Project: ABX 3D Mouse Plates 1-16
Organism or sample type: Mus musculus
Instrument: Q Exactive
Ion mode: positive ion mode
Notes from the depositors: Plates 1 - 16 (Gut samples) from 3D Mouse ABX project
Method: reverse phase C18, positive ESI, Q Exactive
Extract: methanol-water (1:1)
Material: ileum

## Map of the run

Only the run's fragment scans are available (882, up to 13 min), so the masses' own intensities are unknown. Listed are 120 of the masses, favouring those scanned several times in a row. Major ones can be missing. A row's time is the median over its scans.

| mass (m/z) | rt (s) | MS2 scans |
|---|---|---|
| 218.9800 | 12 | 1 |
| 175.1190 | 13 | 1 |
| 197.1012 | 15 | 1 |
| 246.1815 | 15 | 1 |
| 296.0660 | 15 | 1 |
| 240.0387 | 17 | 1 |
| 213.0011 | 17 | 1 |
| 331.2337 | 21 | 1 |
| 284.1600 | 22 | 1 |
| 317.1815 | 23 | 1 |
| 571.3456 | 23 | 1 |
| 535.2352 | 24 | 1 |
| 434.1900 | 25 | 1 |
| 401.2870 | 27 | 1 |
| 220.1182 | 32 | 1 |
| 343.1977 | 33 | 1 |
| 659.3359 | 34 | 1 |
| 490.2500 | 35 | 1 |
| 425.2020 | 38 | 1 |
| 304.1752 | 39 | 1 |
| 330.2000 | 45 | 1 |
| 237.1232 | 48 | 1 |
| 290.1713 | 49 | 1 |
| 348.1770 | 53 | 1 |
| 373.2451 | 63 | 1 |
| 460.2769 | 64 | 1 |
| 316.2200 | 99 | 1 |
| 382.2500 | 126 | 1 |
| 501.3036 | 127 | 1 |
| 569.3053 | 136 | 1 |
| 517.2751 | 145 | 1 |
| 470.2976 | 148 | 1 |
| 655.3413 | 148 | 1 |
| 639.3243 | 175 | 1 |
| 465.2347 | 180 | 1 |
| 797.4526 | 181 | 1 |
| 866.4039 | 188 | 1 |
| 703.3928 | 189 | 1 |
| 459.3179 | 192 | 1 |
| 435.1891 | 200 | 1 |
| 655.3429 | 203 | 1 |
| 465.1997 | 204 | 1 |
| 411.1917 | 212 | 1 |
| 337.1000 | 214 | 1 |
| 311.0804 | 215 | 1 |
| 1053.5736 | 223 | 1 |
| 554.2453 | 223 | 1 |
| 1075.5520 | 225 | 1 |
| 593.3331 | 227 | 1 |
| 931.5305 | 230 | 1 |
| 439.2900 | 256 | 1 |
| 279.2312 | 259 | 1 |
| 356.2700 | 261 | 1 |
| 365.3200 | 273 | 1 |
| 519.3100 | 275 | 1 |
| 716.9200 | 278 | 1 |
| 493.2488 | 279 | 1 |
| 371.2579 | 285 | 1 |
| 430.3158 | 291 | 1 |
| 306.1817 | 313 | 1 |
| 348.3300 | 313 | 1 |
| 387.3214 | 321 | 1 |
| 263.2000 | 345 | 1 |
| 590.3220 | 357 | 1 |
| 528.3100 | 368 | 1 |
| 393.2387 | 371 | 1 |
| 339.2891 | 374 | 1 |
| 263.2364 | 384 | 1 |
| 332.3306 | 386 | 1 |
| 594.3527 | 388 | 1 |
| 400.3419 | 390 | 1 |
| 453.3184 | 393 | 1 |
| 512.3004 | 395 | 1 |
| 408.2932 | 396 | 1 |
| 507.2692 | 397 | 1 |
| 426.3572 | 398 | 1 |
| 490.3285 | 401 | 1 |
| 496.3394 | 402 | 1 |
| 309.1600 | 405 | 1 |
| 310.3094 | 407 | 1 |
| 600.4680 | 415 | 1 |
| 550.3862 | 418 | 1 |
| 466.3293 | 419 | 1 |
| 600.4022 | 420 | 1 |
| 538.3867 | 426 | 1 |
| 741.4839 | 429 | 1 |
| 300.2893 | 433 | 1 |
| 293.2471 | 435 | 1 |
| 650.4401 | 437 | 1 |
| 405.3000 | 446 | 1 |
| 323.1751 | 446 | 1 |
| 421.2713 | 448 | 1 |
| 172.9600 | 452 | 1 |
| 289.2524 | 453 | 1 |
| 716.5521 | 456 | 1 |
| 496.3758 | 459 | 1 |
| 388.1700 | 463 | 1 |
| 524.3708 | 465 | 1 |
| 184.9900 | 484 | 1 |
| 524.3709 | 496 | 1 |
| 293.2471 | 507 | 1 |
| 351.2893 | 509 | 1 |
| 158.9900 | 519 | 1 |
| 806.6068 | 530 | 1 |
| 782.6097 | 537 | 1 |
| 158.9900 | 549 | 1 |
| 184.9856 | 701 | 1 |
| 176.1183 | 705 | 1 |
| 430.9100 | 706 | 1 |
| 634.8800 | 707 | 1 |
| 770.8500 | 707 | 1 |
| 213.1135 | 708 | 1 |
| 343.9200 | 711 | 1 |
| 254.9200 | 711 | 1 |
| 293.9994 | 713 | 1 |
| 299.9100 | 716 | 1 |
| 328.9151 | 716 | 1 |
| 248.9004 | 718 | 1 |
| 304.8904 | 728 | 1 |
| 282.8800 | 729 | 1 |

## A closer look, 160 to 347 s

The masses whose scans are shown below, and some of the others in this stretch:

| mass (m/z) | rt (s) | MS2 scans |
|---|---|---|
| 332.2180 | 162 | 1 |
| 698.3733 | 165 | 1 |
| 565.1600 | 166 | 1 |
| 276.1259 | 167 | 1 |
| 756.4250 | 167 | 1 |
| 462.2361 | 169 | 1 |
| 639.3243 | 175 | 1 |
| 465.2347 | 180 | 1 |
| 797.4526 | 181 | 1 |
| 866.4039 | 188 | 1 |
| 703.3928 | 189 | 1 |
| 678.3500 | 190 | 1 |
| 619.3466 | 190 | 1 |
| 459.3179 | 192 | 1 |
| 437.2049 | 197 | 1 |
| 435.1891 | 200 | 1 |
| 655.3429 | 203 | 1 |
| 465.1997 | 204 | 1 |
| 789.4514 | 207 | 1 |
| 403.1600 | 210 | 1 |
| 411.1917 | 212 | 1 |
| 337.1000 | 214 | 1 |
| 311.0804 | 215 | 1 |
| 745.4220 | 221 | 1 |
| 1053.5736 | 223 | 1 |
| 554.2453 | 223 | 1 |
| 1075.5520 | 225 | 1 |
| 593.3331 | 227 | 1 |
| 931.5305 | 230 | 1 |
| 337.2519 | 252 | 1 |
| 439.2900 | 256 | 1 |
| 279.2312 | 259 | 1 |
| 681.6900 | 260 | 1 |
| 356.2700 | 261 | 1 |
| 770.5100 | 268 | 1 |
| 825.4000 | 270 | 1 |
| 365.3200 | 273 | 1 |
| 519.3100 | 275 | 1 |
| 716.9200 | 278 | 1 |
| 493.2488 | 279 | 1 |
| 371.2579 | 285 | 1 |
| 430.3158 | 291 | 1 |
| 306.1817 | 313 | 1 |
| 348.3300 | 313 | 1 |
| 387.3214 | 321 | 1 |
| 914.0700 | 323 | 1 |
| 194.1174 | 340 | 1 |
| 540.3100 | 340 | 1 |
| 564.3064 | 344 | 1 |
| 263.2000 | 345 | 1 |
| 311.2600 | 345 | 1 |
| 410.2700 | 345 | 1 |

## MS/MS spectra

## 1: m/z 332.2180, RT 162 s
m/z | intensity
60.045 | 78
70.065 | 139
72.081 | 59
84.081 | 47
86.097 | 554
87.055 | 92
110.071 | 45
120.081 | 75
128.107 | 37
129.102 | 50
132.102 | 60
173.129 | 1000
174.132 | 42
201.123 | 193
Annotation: C15H30N3O5+; most likely C15H29N3O5 as [M+H]+. No structure assigned.
Peaks:
- 60.045: C2H6NO+
- 70.065: C4H8N+
- 72.081: C4H10N+
- 84.081: C5H10N+
- 86.097: C5H12N+
- 87.055: C3H7N2O+
- 110.071: C5H8N3+
- 120.081: C8H10N+
- 129.102: C6H13N2O+
- 132.102: C6H14NO2+
- 173.129: C8H17N2O2+
- 201.123: C9H17N2O3+
Ranked candidates for C15H29N3O5 [M+H]+:
- Ser-Ile-Ile, CCC(C)C(NC(=O)C(NC(=O)C(N)CO)C(C)CC)C(=O)O 0.16
- Ser-Ile-Leu, CCC(C)C(NC(=O)C(N)CO)C(=O)NC(CC(C)C)C(=O)O 0.10
- Ser-Leu-Leu, CC(C)CC(NC(=O)C(CC(C)C)NC(=O)C(N)CO)C(=O)O 0.04
- Ser-Leu-Ile, CCC(C)C(NC(=O)C(CC(C)C)NC(=O)C(N)CO)C(=O)O 0.04
- none of these 0.66

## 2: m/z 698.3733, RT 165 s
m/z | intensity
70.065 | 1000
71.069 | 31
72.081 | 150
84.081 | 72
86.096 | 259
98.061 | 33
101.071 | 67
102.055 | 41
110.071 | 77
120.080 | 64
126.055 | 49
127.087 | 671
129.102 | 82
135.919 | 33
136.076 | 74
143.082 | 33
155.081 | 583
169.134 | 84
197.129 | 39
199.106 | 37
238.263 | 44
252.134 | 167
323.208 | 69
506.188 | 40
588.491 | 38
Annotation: C31H52N7O11+; most likely C31H51N7O11 as [M+H]+. No structure assigned.
Peaks:
- 70.065: C4H8N+
- 72.081: C4H10N+
- 84.081: C5H10N+
- 86.096: C5H12N+
- 101.071: C4H9N2O+
- 102.055: C4H8NO2+
- 110.071: C5H8N3+
- 120.080: C8H10N+
- 126.055: C6H8NO2+
- 127.087: C6H11N2O+
- 129.102: C6H13N2O+
- 136.076: C8H10NO+
- 155.081: C7H11N2O2+
- 169.134: C9H17N2O+
- 252.134: C12H18N3O3+
Ranked candidates for C31H51N7O11 [M+H]+:
- CCC(C)C(NC(=O)C(CCC(=O)O)NC(=O)C(CO)NC(=O)C(NC(=O)C1CCCN1C(=O)C1CCCN1C(=O)CN)C(C)C)C(=O)O (in silico) 0.07
- CC(C)CC(NC(=O)C(CCC(=O)O)NC(=O)C(CO)NC(=O)C(NC(=O)C1CCCN1C(=O)C1CCCN1C(=O)CN)C(C)C)C(=O)O (in silico) 0.06
- none of these 0.87

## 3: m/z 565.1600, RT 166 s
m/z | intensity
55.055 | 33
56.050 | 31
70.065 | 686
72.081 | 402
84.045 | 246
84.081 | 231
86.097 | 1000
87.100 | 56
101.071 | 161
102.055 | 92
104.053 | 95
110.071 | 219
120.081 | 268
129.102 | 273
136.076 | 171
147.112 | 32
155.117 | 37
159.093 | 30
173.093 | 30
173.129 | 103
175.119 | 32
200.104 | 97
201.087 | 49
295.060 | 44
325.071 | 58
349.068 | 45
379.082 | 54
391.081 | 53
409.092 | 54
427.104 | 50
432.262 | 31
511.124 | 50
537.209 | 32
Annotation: Fragments with one fitting formula: 173.129 C8H17N2O2+, 136.076 C8H10NO+, 129.102 C6H13N2O+, 120.081 C8H10N+, 110.071 C5H8N3+, 102.055 C4H8NO2+, 101.071 C4H9N2O+, 86.097 C5H12N+, 84.081 C5H10N+, 84.045 C4H6NO+, 72.081 C4H10N+, 70.065 C4H8N+. Commonly read as 136.076 (tyrosine immonium), 120.081 (phenylalanine immonium), 110.071 (histidine immonium), though other structures fit. Formula candidates: C32H25N2O8+, score 0.14.

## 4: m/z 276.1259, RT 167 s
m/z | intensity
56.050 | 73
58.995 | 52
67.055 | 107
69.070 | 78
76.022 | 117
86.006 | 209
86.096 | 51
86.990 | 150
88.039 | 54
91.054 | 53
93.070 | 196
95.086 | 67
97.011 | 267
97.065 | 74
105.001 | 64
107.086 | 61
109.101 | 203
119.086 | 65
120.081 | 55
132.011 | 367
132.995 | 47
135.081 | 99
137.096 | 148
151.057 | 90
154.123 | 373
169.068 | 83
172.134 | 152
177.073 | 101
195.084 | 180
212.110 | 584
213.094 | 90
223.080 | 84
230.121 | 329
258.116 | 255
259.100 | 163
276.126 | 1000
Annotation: Tentatively 2-(7-carboxyheptyl)-1,3-thiazolidine-4-carboxylic acid, O=C(O)CCCCCCCC1NC(C(=O)O)CS1 (C12H21NO4S, [M+H]+).
Peaks:
- 56.050: C3H6N+
- 58.995: C2H3S+
- 67.055: C5H7+
- 69.070: C5H9+
- 76.022: C2H6NS+
- 86.006: C3H4NS+
- 86.096: C5H12N+
- 86.990: C3H3OS+
- 88.039: C3H6NO2+
- 91.054: C7H7+
- 93.070: C7H9+
- 95.086: C7H11+
- 97.011: C5H5S+
- 97.065: C6H9O+
- 105.001: C3H5O2S+
- 107.086: C8H11+
- 109.101: C8H13+
- 119.086: C9H11+
- 120.081: C8H10N+
- 132.011: C4H6NO2S+
- 132.995: C4H5O3S+
- 135.081: C9H11O+
- 137.096: C9H13O+
- 151.057: C9H11S+
- 154.123: C9H16NO+
- 169.068: C9H13OS+
- 172.134: C9H18NO2+
- 177.073: C11H13S+
- 195.084: C11H15OS+
- 212.110: C11H18NOS+ (CH2O2 + H2O lost)
- 213.094: C11H17O2S+ (CH5NO2 lost)
- 223.080: C12H15O2S+ (2 H2O + NH3 lost)
- 230.121: C11H20NO2S+ (CH2O2 lost)
- 258.116: C12H20NO3S+ (H2O lost)
- 259.100: C12H19O4S+ (NH3 lost)
- 276.126: C12H22NO4S+ precursor
Ranked candidates for C12H21NO4S [M+H]+:
- 2-(7-carboxyheptyl)-1,3-thiazolidine-4-carboxylic acid, O=C(O)CCCCCCCC1NC(C(=O)O)CS1 0.68
- none of these 0.32

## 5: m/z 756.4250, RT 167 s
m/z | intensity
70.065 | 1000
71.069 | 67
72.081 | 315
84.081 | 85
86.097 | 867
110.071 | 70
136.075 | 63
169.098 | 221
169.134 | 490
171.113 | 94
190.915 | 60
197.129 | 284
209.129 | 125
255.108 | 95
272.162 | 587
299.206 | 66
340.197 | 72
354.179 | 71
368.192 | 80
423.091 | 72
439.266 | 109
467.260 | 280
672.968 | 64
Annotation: Formula candidates: C35H63N3NaO13+, score 0.60. If right, neutral C35H63N3O13, [M+Na]+. If C35H63N3NaO13+: fragment formulas: 368.192 C15H30NO9+, 340.197 C14H30NO8+, 255.108 C9H19O8+, 209.129 C11H17N2O2+, 197.129 C10H17N2O2+, 171.113 C8H15N2O2+, 169.134 C9H17N2O+, 169.098 C8H13N2O2+, 136.075 C8H10NO+, 110.071 C5H8N3+, 86.097 C5H12N+, 84.081 C5H10N+, 72.081 C4H10N+, 70.065 C4H8N+.

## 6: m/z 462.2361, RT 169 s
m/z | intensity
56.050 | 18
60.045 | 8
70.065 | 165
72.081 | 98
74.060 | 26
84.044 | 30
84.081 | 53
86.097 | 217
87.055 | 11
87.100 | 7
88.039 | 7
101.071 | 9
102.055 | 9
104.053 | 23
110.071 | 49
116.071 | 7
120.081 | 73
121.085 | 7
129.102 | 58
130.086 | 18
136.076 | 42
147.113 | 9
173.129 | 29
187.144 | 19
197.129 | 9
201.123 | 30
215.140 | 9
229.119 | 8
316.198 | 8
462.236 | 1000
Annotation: C25H33N3NaO4+; most likely C25H33N3O4 as [M+Na]+. No structure assigned. Another ion of the same compound would help confirm this.
Peaks:
- 56.050: C3H6N+
- 70.065: C4H8N+
- 72.081: C4H10N+
- 74.060: C3H8NO+
- 84.044: C4H6NO+
- 84.081: C5H10N+
- 86.097: C5H12N+
- 87.055: C3H7N2O+
- 101.071: C4H9N2O+
- 102.055: C4H8NO2+
- 110.071: C5H8N3+
- 120.081: C8H10N+
- 129.102: C6H13N2O+
- 130.086: C6H12NO2+
- 136.076: C8H10NO+
- 147.113: C6H15N2O2+
- 173.129: C8H17N2O2+
- 187.144: C9H19N2O2+
- 197.129: C10H17N2O2+
- 201.123: C9H17N2O3+
- 215.140: C10H19N2O3+
- 462.236: C25H33N3NaO4+ precursor

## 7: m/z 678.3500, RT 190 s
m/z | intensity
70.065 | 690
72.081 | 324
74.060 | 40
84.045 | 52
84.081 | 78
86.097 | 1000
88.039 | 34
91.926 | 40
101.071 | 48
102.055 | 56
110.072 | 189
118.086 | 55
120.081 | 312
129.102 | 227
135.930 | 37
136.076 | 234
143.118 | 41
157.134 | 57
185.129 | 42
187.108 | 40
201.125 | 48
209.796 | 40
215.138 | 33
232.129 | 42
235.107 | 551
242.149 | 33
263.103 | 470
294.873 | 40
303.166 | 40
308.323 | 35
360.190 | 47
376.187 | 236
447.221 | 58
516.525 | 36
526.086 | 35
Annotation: Fragments with one fitting formula: 157.134 C8H17N2O+, 136.076 C8H10NO+, 129.102 C6H13N2O+, 120.081 C8H10N+, 118.086 C5H12NO2+, 110.072 C5H8N3+, 102.055 C4H8NO2+, 86.097 C5H12N+, 84.081 C5H10N+, 84.045 C4H6NO+, 72.081 C4H10N+, 70.065 C4H8N+. Commonly read as 136.076 (tyrosine immonium), 120.081 (phenylalanine immonium), 110.072 (histidine immonium), though other structures fit.

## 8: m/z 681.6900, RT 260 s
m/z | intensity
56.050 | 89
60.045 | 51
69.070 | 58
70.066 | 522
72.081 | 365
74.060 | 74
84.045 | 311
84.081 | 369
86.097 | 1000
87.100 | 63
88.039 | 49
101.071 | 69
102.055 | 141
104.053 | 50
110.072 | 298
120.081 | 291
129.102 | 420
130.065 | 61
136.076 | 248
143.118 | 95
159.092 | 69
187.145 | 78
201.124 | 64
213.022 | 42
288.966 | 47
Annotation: Fragments with one fitting formula: 159.092 C10H11N2+, 143.118 C7H15N2O+, 136.076 C8H10NO+, 130.065 C9H8N+, 129.102 C6H13N2O+, 120.081 C8H10N+, 110.072 C5H8N3+, 102.055 C4H8NO2+, 101.071 C4H9N2O+, 86.097 C5H12N+, 84.081 C5H10N+, 84.045 C4H6NO+, 74.060 C3H8NO+, 72.081 C4H10N+, 70.066 C4H8N+, 69.070 C5H9+, 60.045 C2H6NO+, 56.050 C3H6N+. Commonly read as 136.076 (tyrosine immonium), 120.081 (phenylalanine immonium), 110.072 (histidine immonium), though other structures fit.

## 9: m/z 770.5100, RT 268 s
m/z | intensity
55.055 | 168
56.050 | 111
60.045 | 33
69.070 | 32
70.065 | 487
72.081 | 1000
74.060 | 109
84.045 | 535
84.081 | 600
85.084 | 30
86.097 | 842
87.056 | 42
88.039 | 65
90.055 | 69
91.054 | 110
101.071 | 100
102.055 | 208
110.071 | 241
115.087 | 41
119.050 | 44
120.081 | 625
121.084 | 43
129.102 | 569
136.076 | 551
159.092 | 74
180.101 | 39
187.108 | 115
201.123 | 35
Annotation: Fragments with one fitting formula: 159.092 C10H11N2+, 136.076 C8H10NO+, 129.102 C6H13N2O+, 120.081 C8H10N+, 110.071 C5H8N3+, 102.055 C4H8NO2+, 101.071 C4H9N2O+, 91.054 C7H7+, 90.055 C3H8NO2+, 88.039 C3H6NO2+, 86.097 C5H12N+, 84.081 C5H10N+, 84.045 C4H6NO+, 74.060 C3H8NO+, 72.081 C4H10N+, 70.065 C4H8N+, 56.050 C3H6N+, 55.055 C4H7+. Commonly read as 136.076 (tyrosine immonium), 120.081 (phenylalanine immonium), 110.071 (histidine immonium), though other structures fit.

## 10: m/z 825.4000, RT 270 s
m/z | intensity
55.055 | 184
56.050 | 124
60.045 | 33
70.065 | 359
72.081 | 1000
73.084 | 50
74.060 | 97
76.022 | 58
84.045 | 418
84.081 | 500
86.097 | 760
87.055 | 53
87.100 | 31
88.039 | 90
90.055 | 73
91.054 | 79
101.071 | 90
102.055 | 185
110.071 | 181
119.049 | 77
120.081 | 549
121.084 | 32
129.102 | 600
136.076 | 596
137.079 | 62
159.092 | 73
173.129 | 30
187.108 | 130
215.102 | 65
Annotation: Fragments with one fitting formula: 159.092 C10H11N2+, 136.076 C8H10NO+, 129.102 C6H13N2O+, 120.081 C8H10N+, 110.071 C5H8N3+, 102.055 C4H8NO2+, 101.071 C4H9N2O+, 91.054 C7H7+, 90.055 C3H8NO2+, 88.039 C3H6NO2+, 87.055 C3H7N2O+, 86.097 C5H12N+, 84.081 C5H10N+, 84.045 C4H6NO+, 74.060 C3H8NO+, 72.081 C4H10N+, 70.065 C4H8N+, 56.050 C3H6N+, 55.055 C4H7+. Commonly read as 136.076 (tyrosine immonium), 120.081 (phenylalanine immonium), 110.071 (histidine immonium), though other structures fit.

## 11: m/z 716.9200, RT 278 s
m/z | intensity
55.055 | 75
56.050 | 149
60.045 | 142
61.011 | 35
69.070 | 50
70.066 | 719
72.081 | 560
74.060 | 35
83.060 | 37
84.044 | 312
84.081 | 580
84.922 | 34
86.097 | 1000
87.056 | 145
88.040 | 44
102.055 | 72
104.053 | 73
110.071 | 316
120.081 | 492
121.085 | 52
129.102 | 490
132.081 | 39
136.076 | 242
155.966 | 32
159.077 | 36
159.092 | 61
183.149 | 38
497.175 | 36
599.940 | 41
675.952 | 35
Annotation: Fragments with one fitting formula: 159.092 C10H11N2+, 136.076 C8H10NO+, 129.102 C6H13N2O+, 120.081 C8H10N+, 110.071 C5H8N3+, 102.055 C4H8NO2+, 87.056 C3H7N2O+, 86.097 C5H12N+, 84.081 C5H10N+, 84.044 C4H6NO+, 72.081 C4H10N+, 70.066 C4H8N+, 60.045 C2H6NO+, 56.050 C3H6N+, 55.055 C4H7+. Commonly read as 136.076 (tyrosine immonium), 120.081 (phenylalanine immonium), 110.071 (histidine immonium), though other structures fit.

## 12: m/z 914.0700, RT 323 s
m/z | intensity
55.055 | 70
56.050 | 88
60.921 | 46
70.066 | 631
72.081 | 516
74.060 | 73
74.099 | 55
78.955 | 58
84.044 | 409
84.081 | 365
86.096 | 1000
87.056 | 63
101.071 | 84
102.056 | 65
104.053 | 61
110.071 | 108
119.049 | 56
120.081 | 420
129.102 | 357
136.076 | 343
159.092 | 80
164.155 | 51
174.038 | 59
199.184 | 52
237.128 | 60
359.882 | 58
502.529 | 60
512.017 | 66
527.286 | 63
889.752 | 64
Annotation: Fragments with one fitting formula: 159.092 C10H11N2+, 136.076 C8H10NO+, 129.102 C6H13N2O+, 120.081 C8H10N+, 110.071 C5H8N3+, 102.056 C4H8NO2+, 101.071 C4H9N2O+, 87.056 C3H7N2O+, 86.096 C5H12N+, 84.081 C5H10N+, 84.044 C4H6NO+, 74.060 C3H8NO+, 72.081 C4H10N+, 70.066 C4H8N+, 56.050 C3H6N+, 55.055 C4H7+. Commonly read as 136.076 (tyrosine immonium), 120.081 (phenylalanine immonium), 86.096 (leucine or isoleucine immonium), though other structures fit.

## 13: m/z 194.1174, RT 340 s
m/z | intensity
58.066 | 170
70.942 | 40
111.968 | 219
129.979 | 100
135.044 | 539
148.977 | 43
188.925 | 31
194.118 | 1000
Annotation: C11H16NO2+; most likely C11H16NO2 as [M]+. No structure assigned.
Peaks:
- 58.066: C3H8N+
- 135.044: C8H7O2+ (C3H9N lost)
- 194.118: C11H16NO2+ precursor
Ranked candidates for C11H16NO2 [M]+:
- (4-carboxyphenyl)methyl-trimethylazanium, C[N+](C)(C)Cc1ccc(C(=O)O)cc1 0.50
- none of these 0.50

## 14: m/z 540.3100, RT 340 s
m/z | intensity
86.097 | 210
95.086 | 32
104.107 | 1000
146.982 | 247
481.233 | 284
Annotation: Fragments with one fitting formula: 104.107 C5H14NO+, 86.097 C5H12N+. Commonly read as 104.107 (choline), 86.097 (leucine or isoleucine immonium), though other structures fit. Formula candidates: C35H42NO4+, score 0.27.

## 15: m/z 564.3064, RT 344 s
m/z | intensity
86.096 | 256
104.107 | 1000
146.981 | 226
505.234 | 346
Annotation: Likely the lipid LPC 20:5 (C28H48NO7P, [M+Na]+). Another ion of the same compound would help confirm this.
Peaks:
- 86.096: C5H12N+
- 104.107: C5H14NO+
- 146.981: C2H5NaO4P+
- 505.234: C25H39NaO7P+ (C3H9N lost)

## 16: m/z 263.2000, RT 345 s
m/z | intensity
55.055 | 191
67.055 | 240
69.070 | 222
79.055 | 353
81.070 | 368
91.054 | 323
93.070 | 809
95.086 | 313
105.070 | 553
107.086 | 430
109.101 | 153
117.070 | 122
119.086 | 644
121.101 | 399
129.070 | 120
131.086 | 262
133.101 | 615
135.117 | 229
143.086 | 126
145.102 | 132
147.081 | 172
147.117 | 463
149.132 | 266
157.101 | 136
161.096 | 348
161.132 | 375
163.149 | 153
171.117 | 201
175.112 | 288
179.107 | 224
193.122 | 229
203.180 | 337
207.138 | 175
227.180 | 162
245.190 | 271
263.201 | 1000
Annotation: A weak lead: FA 17:3;O, C17H28O3, [M+H-H2O]+.
Peaks:
- 55.055: C4H7+
- 67.055: C5H7+
- 69.070: C5H9+
- 79.055: C6H7+
- 81.070: C6H9+
- 91.054: C7H7+
- 93.070: C7H9+
- 95.086: C7H11+
- 105.070: C8H9+
- 107.086: C8H11+
- 109.101: C8H13+
- 117.070: C9H9+
- 119.086: C9H11+
- 121.101: C9H13+
- 129.070: C10H9+
- 131.086: C10H11+
- 133.101: C10H13+
- 135.117: C10H15+
- 143.086: C11H11+
- 145.102: C11H13+
- 147.081: C10H11O+
- 147.117: C11H15+
- 149.132: C11H17+
- 161.096: C11H13O+
- 161.132: C12H17+
- 163.149: C12H19+
- 175.112: C12H15O+ (C5H12O lost)
- 179.107: C11H15O2+ (C6H12 lost)
- 193.122: C12H17O2+ (C5H10 lost)
- 203.180: C15H23+ (C2H4O2 lost)
- 207.138: C13H19O2+ (C4H8 lost)
- 227.180: C17H23+ (2 H2O lost)
- 245.190: C17H25O+ (H2O lost)
- 263.201: C17H27O2+ precursor

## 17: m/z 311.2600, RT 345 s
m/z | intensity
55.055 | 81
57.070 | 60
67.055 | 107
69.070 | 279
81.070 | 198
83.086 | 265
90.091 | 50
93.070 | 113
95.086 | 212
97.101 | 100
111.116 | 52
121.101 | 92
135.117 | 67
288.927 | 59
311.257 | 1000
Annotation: Ion formula probably C19H35O3+.
Peaks:
- 55.055: C4H7+
- 57.070: C4H9+
- 67.055: C5H7+
- 69.070: C5H9+
- 81.070: C6H9+
- 83.086: C6H11+
- 93.070: C7H9+
- 95.086: C7H11+
- 97.101: C7H13+
- 111.116: C8H15+
- 121.101: C9H13+
- 135.117: C10H15+
- 311.257: C19H35O3+ precursor

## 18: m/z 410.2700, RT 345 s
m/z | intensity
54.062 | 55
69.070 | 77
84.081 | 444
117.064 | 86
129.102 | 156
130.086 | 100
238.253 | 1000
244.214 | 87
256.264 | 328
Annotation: Fragments with one fitting formula: 130.086 C6H12NO2+, 129.102 C6H13N2O+, 84.081 C5H10N+, 69.070 C5H9+. Commonly read as 84.081 (lysine or pipecolate immonium), though other structures fit. Formula candidates: C26H36NO3+, score 0.22.

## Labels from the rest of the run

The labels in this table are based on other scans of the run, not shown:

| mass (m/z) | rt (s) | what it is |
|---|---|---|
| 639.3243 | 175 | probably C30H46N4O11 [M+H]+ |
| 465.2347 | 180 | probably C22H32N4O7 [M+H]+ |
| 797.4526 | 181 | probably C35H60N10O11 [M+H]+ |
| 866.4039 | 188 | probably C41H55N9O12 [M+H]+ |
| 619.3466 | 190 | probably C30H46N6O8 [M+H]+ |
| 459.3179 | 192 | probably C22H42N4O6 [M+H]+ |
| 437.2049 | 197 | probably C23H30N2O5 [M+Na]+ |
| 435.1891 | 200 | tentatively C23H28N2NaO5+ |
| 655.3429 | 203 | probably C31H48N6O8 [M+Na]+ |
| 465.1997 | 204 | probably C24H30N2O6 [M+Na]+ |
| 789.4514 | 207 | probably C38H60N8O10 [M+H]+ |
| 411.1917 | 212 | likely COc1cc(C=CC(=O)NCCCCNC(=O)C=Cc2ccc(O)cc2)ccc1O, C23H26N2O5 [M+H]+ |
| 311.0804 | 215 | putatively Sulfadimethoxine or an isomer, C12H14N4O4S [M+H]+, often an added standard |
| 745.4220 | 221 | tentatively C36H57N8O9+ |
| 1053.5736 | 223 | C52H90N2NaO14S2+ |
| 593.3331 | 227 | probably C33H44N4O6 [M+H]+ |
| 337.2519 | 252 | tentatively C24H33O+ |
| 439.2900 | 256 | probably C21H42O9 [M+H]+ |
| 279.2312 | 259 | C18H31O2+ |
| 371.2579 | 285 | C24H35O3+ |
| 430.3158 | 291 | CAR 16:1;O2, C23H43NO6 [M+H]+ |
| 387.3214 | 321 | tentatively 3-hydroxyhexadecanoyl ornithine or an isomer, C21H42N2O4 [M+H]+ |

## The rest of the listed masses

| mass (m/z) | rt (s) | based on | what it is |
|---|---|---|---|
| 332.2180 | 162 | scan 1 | probably C15H29N3O5 [M+H]+ |
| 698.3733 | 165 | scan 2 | probably C31H51N7O11 [M+H]+ |
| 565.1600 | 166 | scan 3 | unknown |
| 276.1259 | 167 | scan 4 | tentatively 2-(7-carboxyheptyl)-1,3-thiazolidine-4-carboxylic acid, C12H21NO4S [M+H]+ |
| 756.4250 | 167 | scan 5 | unknown |
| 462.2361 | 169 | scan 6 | probably C25H33N3O4 [M+Na]+ |
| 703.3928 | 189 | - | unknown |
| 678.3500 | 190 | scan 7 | unknown |
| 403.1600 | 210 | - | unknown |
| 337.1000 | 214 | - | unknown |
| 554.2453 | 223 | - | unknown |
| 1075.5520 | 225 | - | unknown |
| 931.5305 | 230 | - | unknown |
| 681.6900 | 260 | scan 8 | unknown |
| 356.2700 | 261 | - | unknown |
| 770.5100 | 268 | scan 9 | unknown |
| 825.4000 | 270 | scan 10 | unknown |
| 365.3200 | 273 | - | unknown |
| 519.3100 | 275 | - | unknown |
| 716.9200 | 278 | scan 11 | unknown |
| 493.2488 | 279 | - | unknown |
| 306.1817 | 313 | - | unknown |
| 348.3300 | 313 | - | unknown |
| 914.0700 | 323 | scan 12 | unknown |
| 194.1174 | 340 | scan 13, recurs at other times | probably C11H16NO2 [M]+ (perhaps background, or a peak's tail) |
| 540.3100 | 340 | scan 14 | unknown |
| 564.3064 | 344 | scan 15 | likely LPC 20:5, C28H48NO7P [M+Na]+ |
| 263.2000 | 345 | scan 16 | tentatively FA 17:3;O, C17H28O3 [M+H-H2O]+ |
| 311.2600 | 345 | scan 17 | tentatively C19H35O3+ |
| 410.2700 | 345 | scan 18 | unknown |